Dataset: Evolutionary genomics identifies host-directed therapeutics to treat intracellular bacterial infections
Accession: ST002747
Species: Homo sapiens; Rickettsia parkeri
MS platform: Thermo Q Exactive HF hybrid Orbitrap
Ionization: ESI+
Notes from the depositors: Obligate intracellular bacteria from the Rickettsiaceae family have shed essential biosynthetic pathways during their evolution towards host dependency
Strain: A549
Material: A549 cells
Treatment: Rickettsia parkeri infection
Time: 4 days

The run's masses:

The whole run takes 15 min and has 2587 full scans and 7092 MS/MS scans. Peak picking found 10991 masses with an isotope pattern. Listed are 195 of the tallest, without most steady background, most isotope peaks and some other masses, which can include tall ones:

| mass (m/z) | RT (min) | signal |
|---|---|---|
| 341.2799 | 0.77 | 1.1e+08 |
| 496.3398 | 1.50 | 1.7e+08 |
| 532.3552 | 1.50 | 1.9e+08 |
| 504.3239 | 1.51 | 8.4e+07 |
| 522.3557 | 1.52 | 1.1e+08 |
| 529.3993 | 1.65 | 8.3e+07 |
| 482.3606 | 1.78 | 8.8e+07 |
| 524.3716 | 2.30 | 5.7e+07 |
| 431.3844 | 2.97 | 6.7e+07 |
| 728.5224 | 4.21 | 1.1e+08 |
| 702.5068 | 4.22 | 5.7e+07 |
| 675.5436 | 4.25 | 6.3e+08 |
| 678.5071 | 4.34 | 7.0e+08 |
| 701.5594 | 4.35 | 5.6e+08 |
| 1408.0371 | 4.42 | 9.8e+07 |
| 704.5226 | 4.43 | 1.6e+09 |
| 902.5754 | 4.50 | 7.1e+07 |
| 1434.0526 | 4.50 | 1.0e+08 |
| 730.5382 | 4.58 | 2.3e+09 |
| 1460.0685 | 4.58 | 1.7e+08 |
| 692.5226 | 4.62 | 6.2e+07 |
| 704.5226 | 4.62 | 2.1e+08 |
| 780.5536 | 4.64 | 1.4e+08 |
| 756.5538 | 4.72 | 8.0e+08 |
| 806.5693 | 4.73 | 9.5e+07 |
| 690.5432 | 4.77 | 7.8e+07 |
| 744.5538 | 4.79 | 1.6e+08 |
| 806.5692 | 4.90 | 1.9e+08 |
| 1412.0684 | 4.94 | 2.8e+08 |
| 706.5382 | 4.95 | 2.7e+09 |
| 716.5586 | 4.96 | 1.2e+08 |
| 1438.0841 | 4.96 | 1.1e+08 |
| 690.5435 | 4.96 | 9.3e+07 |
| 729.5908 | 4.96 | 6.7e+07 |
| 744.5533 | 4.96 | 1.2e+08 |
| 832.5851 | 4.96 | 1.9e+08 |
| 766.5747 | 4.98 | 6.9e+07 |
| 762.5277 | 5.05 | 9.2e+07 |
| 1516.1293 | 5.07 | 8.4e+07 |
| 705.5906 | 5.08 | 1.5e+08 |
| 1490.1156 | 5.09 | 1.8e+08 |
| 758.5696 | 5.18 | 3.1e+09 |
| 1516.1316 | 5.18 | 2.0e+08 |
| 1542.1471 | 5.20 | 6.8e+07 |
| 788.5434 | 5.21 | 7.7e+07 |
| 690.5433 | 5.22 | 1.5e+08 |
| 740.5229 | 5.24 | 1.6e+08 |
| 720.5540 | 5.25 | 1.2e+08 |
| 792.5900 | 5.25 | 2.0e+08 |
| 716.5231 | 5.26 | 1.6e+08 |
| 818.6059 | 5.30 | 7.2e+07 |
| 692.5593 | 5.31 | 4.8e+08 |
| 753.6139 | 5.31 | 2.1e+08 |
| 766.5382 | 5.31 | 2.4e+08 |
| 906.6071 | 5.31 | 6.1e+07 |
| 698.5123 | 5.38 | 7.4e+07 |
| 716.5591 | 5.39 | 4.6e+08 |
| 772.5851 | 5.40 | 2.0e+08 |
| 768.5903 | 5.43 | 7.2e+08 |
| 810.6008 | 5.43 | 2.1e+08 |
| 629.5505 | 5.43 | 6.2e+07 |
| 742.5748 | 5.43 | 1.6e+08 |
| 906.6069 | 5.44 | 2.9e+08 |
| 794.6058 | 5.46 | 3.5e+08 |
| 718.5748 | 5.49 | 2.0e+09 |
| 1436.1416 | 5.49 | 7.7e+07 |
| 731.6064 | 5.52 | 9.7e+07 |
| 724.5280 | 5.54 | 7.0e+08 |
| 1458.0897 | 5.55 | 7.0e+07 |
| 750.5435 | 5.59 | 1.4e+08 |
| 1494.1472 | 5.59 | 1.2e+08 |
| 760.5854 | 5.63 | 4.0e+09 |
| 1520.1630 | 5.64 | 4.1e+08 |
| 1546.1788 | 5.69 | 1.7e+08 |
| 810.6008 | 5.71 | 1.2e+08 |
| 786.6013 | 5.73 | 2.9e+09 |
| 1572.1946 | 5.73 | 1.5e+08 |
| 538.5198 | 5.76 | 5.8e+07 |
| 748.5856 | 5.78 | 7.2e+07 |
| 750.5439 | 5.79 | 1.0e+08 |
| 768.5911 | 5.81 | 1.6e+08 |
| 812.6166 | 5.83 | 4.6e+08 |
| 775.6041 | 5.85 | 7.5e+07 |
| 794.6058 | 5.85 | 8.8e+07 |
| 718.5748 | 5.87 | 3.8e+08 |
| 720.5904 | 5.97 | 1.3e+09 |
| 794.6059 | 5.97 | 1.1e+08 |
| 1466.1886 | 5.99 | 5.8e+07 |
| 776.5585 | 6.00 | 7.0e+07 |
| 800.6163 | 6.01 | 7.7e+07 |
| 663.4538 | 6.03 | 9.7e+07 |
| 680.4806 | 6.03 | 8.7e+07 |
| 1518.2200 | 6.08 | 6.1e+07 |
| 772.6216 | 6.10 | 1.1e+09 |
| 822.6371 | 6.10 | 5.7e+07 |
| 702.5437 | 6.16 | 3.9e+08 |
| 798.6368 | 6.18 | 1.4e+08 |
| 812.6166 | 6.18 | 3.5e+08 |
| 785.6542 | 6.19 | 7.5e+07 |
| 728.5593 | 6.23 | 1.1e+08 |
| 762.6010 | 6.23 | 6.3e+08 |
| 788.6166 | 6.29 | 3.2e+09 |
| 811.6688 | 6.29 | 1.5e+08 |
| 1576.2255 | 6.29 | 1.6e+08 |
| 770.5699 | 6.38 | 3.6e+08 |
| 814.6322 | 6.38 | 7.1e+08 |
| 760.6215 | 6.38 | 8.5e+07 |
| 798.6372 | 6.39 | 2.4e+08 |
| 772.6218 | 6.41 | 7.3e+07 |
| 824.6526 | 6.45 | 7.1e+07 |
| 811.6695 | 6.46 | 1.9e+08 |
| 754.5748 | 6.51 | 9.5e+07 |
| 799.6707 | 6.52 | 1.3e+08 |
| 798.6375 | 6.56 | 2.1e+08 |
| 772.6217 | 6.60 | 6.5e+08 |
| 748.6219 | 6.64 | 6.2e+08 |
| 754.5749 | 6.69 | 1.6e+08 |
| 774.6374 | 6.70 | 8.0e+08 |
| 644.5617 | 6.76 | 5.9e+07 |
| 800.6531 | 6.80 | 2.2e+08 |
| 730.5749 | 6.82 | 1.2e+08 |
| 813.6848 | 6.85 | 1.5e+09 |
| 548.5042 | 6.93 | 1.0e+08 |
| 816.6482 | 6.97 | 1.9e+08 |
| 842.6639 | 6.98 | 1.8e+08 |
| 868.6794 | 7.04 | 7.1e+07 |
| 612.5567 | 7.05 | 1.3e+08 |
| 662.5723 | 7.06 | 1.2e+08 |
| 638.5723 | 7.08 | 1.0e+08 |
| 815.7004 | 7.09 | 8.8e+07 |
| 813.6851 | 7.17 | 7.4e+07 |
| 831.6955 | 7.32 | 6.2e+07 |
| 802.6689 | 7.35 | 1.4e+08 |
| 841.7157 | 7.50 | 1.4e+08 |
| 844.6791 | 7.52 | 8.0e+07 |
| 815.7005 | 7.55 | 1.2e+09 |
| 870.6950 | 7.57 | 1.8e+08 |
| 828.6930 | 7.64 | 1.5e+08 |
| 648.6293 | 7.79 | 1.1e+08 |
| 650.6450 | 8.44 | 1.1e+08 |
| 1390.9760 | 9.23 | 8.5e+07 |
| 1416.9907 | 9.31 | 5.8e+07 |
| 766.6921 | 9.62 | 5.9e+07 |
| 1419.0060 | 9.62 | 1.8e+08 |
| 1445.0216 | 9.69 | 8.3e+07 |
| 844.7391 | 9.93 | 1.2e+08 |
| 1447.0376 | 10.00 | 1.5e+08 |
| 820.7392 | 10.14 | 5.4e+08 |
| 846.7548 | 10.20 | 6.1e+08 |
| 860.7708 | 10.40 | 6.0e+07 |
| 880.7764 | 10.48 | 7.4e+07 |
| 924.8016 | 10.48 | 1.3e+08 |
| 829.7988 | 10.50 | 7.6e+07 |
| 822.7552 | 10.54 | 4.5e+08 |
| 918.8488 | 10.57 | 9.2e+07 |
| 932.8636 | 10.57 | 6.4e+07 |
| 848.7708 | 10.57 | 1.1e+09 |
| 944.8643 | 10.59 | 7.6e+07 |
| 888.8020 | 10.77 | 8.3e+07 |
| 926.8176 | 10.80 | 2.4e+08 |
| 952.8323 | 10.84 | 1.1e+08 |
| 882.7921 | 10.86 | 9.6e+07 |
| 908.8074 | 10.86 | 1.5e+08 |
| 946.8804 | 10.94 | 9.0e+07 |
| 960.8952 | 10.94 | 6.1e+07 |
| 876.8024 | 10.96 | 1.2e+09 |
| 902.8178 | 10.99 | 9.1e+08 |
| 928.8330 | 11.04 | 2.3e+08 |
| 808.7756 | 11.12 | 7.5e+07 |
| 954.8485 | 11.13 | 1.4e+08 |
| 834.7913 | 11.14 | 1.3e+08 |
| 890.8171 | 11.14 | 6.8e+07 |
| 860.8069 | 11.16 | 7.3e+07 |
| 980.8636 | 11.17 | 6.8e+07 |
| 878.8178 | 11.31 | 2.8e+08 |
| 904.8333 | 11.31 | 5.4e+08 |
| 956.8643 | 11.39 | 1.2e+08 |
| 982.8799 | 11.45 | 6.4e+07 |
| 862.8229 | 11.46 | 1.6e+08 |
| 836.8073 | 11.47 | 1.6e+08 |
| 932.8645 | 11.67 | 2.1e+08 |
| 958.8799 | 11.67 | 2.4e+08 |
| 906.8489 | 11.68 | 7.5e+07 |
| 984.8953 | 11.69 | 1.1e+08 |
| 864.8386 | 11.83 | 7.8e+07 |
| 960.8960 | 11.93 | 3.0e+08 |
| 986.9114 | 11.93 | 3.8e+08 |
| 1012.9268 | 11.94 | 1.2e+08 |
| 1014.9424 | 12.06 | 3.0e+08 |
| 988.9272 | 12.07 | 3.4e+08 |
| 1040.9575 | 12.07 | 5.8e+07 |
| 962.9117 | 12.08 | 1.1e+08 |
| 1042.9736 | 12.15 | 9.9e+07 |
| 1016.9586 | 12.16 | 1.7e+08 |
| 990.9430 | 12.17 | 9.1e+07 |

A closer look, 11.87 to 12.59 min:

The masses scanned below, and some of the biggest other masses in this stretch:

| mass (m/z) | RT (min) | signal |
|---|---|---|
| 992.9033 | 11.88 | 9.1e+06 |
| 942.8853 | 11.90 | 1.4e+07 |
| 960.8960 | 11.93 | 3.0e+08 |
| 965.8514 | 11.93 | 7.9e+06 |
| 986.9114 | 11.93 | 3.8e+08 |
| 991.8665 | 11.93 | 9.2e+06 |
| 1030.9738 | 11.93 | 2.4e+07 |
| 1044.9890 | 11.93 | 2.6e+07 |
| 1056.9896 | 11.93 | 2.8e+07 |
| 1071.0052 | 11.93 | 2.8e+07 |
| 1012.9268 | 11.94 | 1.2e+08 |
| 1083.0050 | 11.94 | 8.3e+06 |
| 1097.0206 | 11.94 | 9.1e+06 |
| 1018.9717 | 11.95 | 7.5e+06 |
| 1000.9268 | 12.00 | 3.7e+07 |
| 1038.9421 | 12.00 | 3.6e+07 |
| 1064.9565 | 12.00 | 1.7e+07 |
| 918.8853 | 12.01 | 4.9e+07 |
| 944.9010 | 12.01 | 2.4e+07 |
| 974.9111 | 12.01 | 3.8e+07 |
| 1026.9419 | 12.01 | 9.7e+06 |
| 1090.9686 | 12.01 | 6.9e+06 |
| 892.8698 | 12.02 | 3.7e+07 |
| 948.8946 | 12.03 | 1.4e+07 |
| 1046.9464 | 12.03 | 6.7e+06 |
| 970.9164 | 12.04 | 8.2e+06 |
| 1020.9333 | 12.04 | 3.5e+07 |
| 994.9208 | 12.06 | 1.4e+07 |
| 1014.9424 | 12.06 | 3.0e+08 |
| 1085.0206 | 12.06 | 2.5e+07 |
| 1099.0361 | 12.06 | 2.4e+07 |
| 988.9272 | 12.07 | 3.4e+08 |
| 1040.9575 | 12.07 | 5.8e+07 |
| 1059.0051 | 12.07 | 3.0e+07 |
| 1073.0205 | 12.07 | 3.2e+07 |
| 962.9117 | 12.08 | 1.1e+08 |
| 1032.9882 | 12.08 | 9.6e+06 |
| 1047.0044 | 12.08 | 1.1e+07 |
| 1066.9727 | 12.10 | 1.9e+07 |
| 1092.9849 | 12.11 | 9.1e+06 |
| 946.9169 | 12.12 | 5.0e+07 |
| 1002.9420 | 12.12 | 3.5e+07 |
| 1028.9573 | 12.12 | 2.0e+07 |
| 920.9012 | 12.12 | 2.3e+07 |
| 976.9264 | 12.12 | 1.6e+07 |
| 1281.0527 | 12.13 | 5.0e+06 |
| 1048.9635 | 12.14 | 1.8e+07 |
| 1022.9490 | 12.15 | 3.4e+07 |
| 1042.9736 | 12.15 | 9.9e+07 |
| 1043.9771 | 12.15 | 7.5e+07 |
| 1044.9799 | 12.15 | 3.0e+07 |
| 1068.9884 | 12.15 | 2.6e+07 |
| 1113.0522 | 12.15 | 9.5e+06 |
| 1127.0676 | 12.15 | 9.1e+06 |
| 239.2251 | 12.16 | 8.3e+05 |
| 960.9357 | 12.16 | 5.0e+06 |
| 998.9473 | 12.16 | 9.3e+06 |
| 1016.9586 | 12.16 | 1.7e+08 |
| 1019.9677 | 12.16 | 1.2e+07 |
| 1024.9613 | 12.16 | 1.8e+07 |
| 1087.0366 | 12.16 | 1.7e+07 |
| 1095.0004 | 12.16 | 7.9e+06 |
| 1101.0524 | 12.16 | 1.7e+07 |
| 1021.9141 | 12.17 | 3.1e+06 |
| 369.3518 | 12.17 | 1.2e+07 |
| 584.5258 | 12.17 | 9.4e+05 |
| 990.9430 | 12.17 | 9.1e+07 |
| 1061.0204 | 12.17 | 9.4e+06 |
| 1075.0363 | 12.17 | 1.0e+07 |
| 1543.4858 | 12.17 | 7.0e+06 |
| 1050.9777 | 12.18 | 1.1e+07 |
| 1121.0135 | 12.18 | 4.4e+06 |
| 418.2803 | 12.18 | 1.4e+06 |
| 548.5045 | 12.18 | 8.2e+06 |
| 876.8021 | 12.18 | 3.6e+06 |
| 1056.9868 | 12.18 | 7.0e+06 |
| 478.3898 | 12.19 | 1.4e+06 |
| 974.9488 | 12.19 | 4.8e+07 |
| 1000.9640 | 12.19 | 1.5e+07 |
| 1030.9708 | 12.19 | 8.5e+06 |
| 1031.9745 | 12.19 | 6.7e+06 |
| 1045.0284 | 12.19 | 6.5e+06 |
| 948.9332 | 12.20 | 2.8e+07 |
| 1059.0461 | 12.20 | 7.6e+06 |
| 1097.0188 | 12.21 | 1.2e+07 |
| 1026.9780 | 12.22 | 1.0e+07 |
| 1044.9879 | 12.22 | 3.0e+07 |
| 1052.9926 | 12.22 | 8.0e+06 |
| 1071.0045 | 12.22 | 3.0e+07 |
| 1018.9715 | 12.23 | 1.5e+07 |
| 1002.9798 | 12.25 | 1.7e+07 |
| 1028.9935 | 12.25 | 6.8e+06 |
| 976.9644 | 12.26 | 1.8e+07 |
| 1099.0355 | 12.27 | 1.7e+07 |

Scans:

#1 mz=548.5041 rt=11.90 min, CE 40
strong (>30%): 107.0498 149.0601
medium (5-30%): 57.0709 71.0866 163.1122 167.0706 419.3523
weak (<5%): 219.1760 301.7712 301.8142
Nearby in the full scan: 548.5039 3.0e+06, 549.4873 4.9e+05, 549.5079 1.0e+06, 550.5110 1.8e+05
Likely Irganox 1076, CCCCCCCCCCCCCCCCCCOC(=O)CCc1cc(C(C)(C)C)c(O)c(C(C)(C)C)c1 or a close isomer (C35H62O3, [M+NH4]+). Likely class: Fatty Acyls.
Assigned peaks: 57.0709 C4H9+ | 71.0866 C5H11+ | 107.0498 C7H7O+ | 149.0601 C9H9O2+ | 163.1122 C11H15O+ | 167.0706 C9H11O3+

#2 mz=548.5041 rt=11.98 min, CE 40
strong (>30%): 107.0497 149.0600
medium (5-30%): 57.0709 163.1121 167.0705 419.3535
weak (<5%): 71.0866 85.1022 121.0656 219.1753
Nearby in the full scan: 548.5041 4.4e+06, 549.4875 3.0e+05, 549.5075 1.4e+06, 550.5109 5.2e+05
Likely Irganox 1076, CCCCCCCCCCCCCCCCCCOC(=O)CCc1cc(C(C)(C)C)c(O)c(C(C)(C)C)c1 or a close isomer (C35H62O3, [M+NH4]+).
Assigned peaks: 57.0709 C4H9+ | 107.0497 C7H7O+ | 149.0600 C9H9O2+ | 163.1121 C11H15O+ | 167.0705 C9H11O3+ | 219.1753 C15H23O+ | 419.3535 C27H47O3+

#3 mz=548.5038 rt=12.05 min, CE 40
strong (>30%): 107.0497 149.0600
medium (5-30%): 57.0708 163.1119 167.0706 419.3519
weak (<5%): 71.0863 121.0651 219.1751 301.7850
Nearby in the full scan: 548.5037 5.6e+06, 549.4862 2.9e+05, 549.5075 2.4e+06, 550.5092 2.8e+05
Likely Irganox 1076, CCCCCCCCCCCCCCCCCCOC(=O)CCc1cc(C(C)(C)C)c(O)c(C(C)(C)C)c1 or a close isomer (C35H62O3, [M+NH4]+).
Assigned peaks: 57.0708 C4H9+ | 71.0863 C5H11+ | 107.0497 C7H7O+ | 121.0651 C8H9O+ | 149.0600 C9H9O2+ | 163.1119 C11H15O+ | 167.0706 C9H11O3+

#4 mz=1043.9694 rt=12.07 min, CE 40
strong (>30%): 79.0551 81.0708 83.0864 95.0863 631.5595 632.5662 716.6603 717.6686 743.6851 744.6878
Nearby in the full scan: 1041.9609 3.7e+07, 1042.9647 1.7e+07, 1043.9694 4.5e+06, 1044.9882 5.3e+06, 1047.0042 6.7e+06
Tentative composition C66H127N2O6+. This ion alone may not settle the call.
Assigned peaks: 79.0551 C6H7+ | 81.0708 C6H9+ | 83.0864 C6H11+ | 95.0863 C7H11+ | 631.5595 C40H73NO4+• | 632.5662 C40H74NO4+ | 716.6603 C46H86NO4+ | 717.6686 C46H87NO4+• | 743.6851 C48H89NO4+•

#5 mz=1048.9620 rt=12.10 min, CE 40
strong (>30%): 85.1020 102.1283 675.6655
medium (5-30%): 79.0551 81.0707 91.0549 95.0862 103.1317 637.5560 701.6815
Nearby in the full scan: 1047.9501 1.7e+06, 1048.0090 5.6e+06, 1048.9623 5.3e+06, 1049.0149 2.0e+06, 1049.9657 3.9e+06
Composition C69H126NO5+; not identified further. Likely class: Glycerolipids.
Assigned peaks: 79.0551 C6H7+ | 81.0707 C6H9+ | 85.1020 C6H13+ | 91.0549 C7H7+ | 95.0862 C7H11+

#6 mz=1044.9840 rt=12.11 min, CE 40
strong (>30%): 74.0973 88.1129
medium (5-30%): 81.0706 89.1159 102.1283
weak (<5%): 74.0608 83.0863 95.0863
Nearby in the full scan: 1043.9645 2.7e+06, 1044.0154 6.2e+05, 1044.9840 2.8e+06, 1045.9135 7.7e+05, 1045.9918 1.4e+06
By mass alone: 102.1283 C6H16N+, 88.1129 C5H14N+, 81.0706 C6H9+, 74.0973 C4H12N+. No formula scored well. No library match.

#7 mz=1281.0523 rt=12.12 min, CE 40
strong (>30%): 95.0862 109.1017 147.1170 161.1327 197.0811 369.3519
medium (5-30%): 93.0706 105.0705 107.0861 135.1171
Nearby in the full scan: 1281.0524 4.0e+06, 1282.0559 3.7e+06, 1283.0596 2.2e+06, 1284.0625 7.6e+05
By mass alone: 109.1017 C8H13+, 107.0861 C8H11+, 105.0705 C8H9+, 95.0862 C7H11+, 93.0706 C7H9+. No formula scored well. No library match.

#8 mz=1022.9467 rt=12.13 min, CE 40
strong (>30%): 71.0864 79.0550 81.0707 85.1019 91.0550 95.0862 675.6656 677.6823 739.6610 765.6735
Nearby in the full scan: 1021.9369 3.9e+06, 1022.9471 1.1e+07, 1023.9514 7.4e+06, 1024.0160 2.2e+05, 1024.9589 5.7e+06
Tentative composition C67H124NO5+. This ion alone may not settle the call.
Assigned peaks: 71.0864 C5H11+ | 79.0550 C6H7+ | 81.0707 C6H9+ | 85.1019 C6H13+ | 91.0550 C7H7+ | 95.0862 C7H11+

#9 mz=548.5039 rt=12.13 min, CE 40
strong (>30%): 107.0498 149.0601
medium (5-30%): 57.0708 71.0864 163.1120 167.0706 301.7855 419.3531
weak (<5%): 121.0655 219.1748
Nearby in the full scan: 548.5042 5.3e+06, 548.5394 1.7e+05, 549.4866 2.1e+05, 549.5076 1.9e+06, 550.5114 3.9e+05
Likely Irganox 1076, CCCCCCCCCCCCCCCCCCOC(=O)CCc1cc(C(C)(C)C)c(O)c(C(C)(C)C)c1 or a close isomer (C35H62O3, [M+NH4]+).
Assigned peaks: 57.0708 C4H9+ | 71.0864 C5H11+ | 107.0498 C7H7O+ | 149.0601 C9H9O2+ | 163.1120 C11H15O+ | 167.0706 C9H11O3+ | 219.1748 C15H23O+

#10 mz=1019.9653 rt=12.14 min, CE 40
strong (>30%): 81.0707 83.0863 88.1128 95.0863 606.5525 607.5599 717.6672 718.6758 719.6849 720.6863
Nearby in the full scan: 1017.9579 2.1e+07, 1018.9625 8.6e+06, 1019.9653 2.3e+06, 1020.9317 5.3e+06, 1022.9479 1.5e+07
Tentative composition C64H127N2O6+. This ion alone may not settle the call.
Assigned peaks: 81.0707 C6H9+ | 83.0863 C6H11+ | 88.1128 C5H14N+ | 95.0863 C7H11+ | 717.6672 C46H87NO4+• | 718.6758 C46H88NO4+

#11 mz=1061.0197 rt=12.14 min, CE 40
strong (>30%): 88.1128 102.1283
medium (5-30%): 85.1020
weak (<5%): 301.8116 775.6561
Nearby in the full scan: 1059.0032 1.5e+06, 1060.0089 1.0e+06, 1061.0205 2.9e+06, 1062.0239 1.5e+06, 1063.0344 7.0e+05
By mass alone: 102.1283 C6H16N+, 88.1128 C5H14N+, 85.1020 C6H13+. No formula scored well. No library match.

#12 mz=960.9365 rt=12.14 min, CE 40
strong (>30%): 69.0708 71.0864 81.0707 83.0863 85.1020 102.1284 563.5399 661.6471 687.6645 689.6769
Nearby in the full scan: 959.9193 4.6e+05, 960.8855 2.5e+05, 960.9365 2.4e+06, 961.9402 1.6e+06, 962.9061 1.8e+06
Tentative composition C62H122NO5+.
Assigned peaks: 69.0708 C5H9+ | 71.0864 C5H11+ | 81.0707 C6H9+ | 83.0863 C6H11+ | 85.1020 C6H13+

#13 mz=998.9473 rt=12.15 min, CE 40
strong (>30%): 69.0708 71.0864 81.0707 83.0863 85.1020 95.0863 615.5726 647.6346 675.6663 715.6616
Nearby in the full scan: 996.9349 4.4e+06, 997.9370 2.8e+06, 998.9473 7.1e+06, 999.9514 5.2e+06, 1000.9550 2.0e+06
By mass alone: 95.0863 C7H11+, 85.1020 C6H13+, 83.0863 C6H11+, 81.0707 C6H9+, 71.0864 C5H11+, 69.0708 C5H9+. No formula scored well. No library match.

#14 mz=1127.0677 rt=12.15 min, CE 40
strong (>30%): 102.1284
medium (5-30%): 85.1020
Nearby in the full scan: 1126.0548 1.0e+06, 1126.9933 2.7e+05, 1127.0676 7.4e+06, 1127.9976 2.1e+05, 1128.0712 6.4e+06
Tentative composition C73H140NO6+. A better scan would help confirm this.
Assigned peaks: 85.1020 C6H13+

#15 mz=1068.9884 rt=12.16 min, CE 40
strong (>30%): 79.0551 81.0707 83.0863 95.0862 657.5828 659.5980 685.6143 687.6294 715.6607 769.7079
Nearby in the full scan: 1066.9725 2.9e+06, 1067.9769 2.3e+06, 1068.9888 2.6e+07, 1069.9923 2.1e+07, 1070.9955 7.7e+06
Tentative composition C69H130NO6+. A better scan would help confirm this.
Assigned peaks: 79.0551 C6H7+ | 81.0707 C6H9+ | 83.0863 C6H11+ | 95.0862 C7H11+

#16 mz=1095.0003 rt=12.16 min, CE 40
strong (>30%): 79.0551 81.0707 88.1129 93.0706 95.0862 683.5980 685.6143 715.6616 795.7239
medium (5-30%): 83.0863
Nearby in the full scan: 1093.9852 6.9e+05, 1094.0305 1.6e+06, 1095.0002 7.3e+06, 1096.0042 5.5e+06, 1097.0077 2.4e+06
Tentative composition C69H133NNaO6+. This ion alone may not settle the call.
Assigned peaks: 79.0551 C6H7+ | 81.0707 C6H9+ | 83.0863 C6H11+ | 88.1129 C5H14N+ | 93.0706 C7H9+ | 95.0862 C7H11+ | 683.5980 C43H80NaO4+ | 685.6143 C43H82NaO4+ | 715.6616 C45H88NaO4+ | 795.7239 C51H96NaO4+

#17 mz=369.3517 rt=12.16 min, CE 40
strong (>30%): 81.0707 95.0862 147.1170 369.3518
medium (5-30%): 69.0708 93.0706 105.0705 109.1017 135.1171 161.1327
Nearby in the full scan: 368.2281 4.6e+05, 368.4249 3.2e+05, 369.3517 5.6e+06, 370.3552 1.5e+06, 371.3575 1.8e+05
By mass alone: 109.1017 C8H13+, 105.0705 C8H9+, 95.0862 C7H11+, 93.0706 C7H9+, 81.0707 C6H9+, 69.0708 C5H9+. No formula scored well. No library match.

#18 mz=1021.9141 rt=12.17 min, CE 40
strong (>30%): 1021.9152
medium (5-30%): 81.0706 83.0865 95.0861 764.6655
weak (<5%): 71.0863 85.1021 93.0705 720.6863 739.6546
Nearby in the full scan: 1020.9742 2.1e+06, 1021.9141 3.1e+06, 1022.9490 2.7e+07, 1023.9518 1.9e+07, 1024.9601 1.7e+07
Tentative composition C65H122NaO6+.
Assigned peaks: 71.0863 C5H11+ | 81.0706 C6H9+ | 83.0865 C6H11+ | 85.1021 C6H13+ | 93.0705 C7H9+ | 95.0861 C7H11+ | 1021.9152 precursor

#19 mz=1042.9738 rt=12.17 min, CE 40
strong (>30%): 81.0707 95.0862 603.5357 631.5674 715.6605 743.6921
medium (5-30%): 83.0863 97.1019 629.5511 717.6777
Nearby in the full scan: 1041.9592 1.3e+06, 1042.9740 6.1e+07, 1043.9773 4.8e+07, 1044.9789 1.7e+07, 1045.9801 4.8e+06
Composition C67H128NO6+; not identified further.

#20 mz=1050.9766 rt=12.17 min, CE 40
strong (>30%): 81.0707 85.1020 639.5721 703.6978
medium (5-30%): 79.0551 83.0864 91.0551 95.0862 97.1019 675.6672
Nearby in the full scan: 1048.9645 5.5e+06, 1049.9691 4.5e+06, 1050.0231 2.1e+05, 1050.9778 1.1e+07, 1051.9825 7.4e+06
Composition C69H128NO5+; not identified further. A better scan would help confirm this.
Assigned peaks: 79.0551 C6H7+ | 81.0707 C6H9+ | 83.0864 C6H11+ | 85.1020 C6H13+ | 91.0551 C7H7+ | 95.0862 C7H11+ | 97.1019 C7H13+ | 675.6672 C45H87O3+

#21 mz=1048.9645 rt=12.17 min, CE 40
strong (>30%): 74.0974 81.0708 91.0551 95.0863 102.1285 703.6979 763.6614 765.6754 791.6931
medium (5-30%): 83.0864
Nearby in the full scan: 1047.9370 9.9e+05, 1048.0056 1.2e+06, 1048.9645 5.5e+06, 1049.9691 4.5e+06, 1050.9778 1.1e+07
By mass alone: 102.1285 C6H16N+, 95.0863 C7H11+, 91.0551 C7H7+, 83.0864 C6H11+, 81.0708 C6H9+, 74.0974 C4H12N+. No formula scored well. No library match.

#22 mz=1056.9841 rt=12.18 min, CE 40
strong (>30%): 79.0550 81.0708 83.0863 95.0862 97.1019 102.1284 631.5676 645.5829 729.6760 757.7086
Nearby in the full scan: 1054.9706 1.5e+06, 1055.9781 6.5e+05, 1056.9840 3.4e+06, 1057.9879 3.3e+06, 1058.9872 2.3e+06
By mass alone: 102.1284 C6H16N+, 97.1019 C7H13+, 95.0862 C7H11+, 83.0863 C6H11+, 81.0708 C6H9+, 79.0550 C6H7+. No formula scored well. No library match.

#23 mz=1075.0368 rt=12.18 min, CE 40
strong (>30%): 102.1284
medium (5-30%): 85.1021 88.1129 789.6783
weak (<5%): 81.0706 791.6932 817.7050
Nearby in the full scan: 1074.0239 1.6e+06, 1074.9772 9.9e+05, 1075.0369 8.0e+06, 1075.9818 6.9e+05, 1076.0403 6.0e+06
Tentative composition C69H136NO6+.
Assigned peaks: 85.1021 C6H13+

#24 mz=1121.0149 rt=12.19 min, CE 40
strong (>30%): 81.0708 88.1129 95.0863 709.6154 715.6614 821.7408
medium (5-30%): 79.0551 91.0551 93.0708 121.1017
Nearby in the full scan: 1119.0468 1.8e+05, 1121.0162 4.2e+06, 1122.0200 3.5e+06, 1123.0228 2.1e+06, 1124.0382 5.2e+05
Tentative composition C71H135NNaO6+. This ion alone may not settle the call.
Assigned peaks: 79.0551 C6H7+ | 81.0708 C6H9+ | 88.1129 C5H14N+ | 91.0551 C7H7+ | 93.0708 C7H9+ | 95.0863 C7H11+ | 121.1017 C9H13+ | 709.6154 C45H82NaO4+ | 715.6614 C45H88NaO4+ | 821.7408 C53H98NaO4+

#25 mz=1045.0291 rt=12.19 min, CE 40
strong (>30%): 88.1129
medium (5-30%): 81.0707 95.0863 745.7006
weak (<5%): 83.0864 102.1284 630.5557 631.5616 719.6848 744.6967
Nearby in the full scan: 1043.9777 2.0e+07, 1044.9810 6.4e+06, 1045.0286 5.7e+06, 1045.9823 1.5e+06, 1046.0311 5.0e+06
By mass alone: 95.0863 C7H11+, 88.1129 C5H14N+, 81.0707 C6H9+. No formula scored well. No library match. The spectrum may be mixed.

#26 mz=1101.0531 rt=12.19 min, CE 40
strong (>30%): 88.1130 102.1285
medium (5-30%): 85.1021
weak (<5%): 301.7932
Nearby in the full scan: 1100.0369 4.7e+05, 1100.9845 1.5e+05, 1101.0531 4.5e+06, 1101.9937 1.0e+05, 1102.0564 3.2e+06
Tentative composition C71H138NO6+.
Assigned peaks: 85.1021 C6H13+

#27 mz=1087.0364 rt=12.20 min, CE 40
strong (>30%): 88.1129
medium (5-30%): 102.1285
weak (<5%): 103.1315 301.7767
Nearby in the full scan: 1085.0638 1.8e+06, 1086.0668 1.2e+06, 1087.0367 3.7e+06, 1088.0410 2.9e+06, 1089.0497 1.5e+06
By mass alone: 102.1285 C6H16N+, 88.1129 C5H14N+. No formula scored well. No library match.

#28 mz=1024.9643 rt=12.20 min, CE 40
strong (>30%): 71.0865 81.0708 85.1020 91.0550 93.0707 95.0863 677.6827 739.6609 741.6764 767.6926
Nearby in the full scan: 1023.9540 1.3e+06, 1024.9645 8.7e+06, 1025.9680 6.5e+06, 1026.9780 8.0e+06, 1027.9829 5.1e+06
Tentative composition C67H126NO5+.
Assigned peaks: 71.0865 C5H11+ | 81.0708 C6H9+ | 85.1020 C6H13+ | 91.0550 C7H7+ | 93.0707 C7H9+ | 95.0863 C7H11+ | 677.6827 C45H89O3+

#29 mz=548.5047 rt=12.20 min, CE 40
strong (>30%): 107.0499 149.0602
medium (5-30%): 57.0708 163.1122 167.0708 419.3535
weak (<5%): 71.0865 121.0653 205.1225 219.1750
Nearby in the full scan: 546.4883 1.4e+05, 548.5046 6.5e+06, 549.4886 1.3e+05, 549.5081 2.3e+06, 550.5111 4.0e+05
Likely Irganox 1076, CCCCCCCCCCCCCCCCCCOC(=O)CCc1cc(C(C)(C)C)c(O)c(C(C)(C)C)c1 or a close isomer (C35H62O3, [M+NH4]+). Likely class: Fatty Acyls.
Assigned peaks: 57.0708 C4H9+ | 71.0865 C5H11+ | 107.0499 C7H7O+ | 121.0653 C8H9O+ | 149.0602 C9H9O2+ | 163.1122 C11H15O+ | 167.0708 C9H11O3+ | 419.3535 C27H47O3+

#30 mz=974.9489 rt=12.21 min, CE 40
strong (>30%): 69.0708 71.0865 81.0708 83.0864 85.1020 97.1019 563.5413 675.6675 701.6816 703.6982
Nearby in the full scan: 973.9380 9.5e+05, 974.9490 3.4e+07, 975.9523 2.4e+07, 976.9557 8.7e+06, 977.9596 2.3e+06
Tentative composition C63H124NO5+.
Assigned peaks: 69.0708 C5H9+ | 71.0865 C5H11+ | 81.0708 C6H9+ | 83.0864 C6H11+ | 85.1020 C6H13+ | 97.1019 C7H13+ | 675.6675 C45H87O3+

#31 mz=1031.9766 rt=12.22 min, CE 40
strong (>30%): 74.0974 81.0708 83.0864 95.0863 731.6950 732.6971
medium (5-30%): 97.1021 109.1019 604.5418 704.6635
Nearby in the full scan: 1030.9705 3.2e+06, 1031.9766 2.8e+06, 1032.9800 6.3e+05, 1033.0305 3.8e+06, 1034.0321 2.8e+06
Tentative composition C66H128NO6+. The selected precursor is its M+1 isotope peak.

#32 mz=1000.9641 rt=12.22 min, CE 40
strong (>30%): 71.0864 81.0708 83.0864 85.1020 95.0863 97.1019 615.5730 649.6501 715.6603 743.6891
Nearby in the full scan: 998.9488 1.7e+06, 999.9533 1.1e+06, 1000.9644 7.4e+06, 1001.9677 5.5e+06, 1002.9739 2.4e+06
Tentative composition C65H126NO5+.
Assigned peaks: 71.0864 C5H11+ | 81.0708 C6H9+ | 83.0864 C6H11+ | 85.1020 C6H13+ | 95.0863 C7H11+ | 97.1019 C7H13+ | 615.5730 C41H75O3+

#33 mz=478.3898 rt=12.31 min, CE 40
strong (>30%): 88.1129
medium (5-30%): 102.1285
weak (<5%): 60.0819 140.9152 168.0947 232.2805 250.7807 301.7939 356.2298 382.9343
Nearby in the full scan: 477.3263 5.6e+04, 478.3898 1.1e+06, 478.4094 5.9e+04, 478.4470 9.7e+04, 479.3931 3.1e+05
Composition C29H52NO4+; not identified further. A better scan would help confirm this.
Assigned peaks: 88.1129 C5H14N+ | 102.1285 C6H16N+

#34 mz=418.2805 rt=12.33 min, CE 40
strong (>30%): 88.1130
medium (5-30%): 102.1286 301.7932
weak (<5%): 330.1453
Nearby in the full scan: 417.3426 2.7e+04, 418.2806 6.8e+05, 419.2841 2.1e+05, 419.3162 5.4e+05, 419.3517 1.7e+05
Tentative composition C21H40NO7+. A better scan would help confirm this.
Assigned peaks: 88.1130 C5H14N+ | 102.1286 C6H16N+

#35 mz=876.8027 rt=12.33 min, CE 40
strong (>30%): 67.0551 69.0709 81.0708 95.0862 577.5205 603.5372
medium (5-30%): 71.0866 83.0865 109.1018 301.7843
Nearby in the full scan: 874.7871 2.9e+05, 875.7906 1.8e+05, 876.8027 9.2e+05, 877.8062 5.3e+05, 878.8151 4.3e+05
Composition C55H106NO6+; not identified further.
Assigned peaks: 67.0551 C5H7+ | 69.0709 C5H9+ | 71.0866 C5H11+ | 81.0708 C6H9+ | 83.0865 C6H11+ | 95.0862 C7H11+ | 109.1018 C8H13+ | 603.5372 C39H71O4+

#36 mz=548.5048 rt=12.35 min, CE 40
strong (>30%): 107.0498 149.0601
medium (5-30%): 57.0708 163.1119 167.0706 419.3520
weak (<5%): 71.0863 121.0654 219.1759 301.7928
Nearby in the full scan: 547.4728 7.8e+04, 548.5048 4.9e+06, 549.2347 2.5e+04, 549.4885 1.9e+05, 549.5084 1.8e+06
Likely Irganox 1076, CCCCCCCCCCCCCCCCCCOC(=O)CCc1cc(C(C)(C)C)c(O)c(C(C)(C)C)c1 or a close isomer (C35H62O3, [M+NH4]+).
Assigned peaks: 57.0708 C4H9+ | 71.0863 C5H11+ | 107.0498 C7H7O+ | 149.0601 C9H9O2+ | 163.1119 C11H15O+ | 167.0706 C9H11O3+ | 219.1759 C15H23O+

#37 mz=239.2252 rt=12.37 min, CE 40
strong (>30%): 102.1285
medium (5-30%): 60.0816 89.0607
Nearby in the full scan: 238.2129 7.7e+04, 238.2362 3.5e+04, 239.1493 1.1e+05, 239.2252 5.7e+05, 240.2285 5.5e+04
By mass alone: 102.1285 C6H16N+, 60.0816 C3H10N+. No formula scored well. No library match.

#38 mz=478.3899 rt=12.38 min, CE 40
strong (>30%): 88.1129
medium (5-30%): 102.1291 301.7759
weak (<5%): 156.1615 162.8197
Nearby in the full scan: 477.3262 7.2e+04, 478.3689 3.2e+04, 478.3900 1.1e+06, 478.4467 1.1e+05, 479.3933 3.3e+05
Tentative composition C29H52NO4+. Likely class: Steroids and steroid derivatives.
Assigned peaks: 88.1129 C5H14N+ | 102.1291 C6H16N+

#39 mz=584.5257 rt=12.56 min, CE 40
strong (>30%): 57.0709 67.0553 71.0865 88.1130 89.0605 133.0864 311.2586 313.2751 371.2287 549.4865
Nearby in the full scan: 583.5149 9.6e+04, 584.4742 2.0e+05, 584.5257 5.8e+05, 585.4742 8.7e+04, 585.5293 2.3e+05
Composition C35H70NO5+; not identified further. Likely class: Glycerolipids.
Assigned peaks: 57.0709 C4H9+ | 67.0553 C5H7+ | 71.0865 C5H11+ | 313.2751 C19H37O3+

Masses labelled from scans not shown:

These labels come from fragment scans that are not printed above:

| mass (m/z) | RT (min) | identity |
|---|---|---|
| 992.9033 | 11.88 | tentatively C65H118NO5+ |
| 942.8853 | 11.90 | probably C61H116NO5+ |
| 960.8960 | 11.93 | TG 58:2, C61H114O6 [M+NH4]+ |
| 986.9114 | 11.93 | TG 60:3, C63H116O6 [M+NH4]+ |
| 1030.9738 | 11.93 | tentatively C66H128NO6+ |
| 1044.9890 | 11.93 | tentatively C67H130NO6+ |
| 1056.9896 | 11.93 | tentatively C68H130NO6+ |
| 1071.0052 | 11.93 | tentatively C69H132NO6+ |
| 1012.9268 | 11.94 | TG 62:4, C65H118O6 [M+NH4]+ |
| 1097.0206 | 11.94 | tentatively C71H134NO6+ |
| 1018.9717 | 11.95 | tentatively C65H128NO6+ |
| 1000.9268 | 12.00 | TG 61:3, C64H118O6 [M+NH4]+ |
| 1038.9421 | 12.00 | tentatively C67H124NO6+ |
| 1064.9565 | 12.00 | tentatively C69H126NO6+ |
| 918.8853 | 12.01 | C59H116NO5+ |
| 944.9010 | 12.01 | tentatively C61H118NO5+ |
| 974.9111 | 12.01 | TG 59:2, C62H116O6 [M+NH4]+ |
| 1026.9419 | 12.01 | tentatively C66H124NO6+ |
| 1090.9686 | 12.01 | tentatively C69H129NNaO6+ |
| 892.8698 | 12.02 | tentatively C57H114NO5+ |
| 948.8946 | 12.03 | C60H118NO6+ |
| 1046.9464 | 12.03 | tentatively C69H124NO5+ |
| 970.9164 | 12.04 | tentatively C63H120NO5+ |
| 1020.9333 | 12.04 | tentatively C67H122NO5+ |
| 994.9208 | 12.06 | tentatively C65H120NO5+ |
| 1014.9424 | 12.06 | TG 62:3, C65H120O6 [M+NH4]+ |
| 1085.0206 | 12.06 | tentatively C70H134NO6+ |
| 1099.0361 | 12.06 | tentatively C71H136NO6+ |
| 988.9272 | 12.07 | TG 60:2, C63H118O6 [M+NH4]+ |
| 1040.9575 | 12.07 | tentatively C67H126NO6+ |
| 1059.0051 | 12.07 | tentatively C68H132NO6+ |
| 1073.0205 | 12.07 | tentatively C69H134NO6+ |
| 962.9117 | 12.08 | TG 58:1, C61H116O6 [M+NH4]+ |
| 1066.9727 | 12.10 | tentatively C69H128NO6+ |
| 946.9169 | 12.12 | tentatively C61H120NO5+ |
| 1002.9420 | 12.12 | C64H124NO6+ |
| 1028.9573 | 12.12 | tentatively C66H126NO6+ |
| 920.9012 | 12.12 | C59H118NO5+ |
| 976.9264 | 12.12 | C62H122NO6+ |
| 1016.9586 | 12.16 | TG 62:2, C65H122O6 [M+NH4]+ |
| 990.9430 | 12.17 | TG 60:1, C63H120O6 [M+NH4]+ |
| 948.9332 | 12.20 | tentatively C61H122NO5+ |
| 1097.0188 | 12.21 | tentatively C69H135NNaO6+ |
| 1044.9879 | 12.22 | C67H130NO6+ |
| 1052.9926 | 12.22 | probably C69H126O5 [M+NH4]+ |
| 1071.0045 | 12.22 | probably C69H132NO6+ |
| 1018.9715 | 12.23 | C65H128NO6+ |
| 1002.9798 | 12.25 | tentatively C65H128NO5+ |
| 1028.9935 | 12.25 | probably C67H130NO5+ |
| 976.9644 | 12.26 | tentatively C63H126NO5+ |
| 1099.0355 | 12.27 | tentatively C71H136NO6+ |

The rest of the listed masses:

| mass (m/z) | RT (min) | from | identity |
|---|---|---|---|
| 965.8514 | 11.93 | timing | probably [M+Na]+ of the molecule that gives 960.8960 (TG 58:2) |
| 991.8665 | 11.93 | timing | probably [M+Na]+ of the molecule that gives 986.9114 (TG 60:3) |
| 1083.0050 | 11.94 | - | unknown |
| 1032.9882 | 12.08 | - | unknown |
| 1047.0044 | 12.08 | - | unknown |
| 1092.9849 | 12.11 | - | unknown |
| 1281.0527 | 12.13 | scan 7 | unknown |
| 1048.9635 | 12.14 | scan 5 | C69H126NO5+ |
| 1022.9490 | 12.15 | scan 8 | tentatively C67H124NO5+ |
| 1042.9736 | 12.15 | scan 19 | probably C67H128NO6+ |
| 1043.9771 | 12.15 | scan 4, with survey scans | probably an isotope peak of 1042.9736, and not the ion that its scan alone suggests |
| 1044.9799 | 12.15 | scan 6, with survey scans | probably an isotope peak of 1042.9736 |
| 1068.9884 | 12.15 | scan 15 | tentatively C69H130NO6+ |
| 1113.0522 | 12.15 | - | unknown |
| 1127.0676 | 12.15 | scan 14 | tentatively C73H140NO6+ |
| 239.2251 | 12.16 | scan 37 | unknown |
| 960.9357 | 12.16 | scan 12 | tentatively C62H122NO5+ |
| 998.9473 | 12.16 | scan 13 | unknown |
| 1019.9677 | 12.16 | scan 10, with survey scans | probably an isotope peak of 1016.9586, and not the ion that its scan alone suggests |
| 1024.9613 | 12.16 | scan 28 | tentatively C67H126NO5+ |
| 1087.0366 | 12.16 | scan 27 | unknown |
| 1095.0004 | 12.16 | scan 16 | tentatively C69H133NNaO6+ |
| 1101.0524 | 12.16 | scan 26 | tentatively C71H138NO6+ |
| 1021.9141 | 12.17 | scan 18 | tentatively C65H122NaO6+ |
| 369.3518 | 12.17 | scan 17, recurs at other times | unknown (perhaps background, or a peak's tail) |
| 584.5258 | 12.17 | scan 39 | C35H70NO5+ |
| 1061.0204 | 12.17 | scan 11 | unknown |
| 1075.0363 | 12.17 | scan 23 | tentatively C69H136NO6+ |
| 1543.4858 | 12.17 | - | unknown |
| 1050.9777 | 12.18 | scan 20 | probably C69H128NO5+ |
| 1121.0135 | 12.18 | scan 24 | tentatively C71H135NNaO6+ |
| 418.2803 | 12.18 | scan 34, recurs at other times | tentatively C21H40NO7+ (perhaps background, or a peak's tail) |
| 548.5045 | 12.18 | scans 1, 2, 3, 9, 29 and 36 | likely Irganox 1076 or an isomer, C35H62O3 [M+NH4]+, usually a lab contaminant |
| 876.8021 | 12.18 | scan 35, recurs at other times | C55H106NO6+ (perhaps background, or a peak's tail) |
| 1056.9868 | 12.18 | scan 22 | unknown |
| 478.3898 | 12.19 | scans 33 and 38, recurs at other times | probably C29H52NO4+ (perhaps background, or a peak's tail) |
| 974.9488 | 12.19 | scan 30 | tentatively C63H124NO5+ |
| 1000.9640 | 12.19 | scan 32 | tentatively C65H126NO5+ |
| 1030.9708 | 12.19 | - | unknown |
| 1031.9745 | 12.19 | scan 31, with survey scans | probably an isotope peak of 1030.9708 |
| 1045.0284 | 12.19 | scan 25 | unknown |
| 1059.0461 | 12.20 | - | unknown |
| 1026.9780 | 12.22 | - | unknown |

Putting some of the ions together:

- At 11.93 min, 2 masses probably come from one molecule, TG 60:3 (C63H116O6): 986.9114 [M+NH4]+ and 991.8665 [M+Na]+.
- At 11.93 min, 2 masses probably come from one molecule, TG 58:2 (C61H114O6): 960.8960 [M+NH4]+ and 965.8514 [M+Na]+.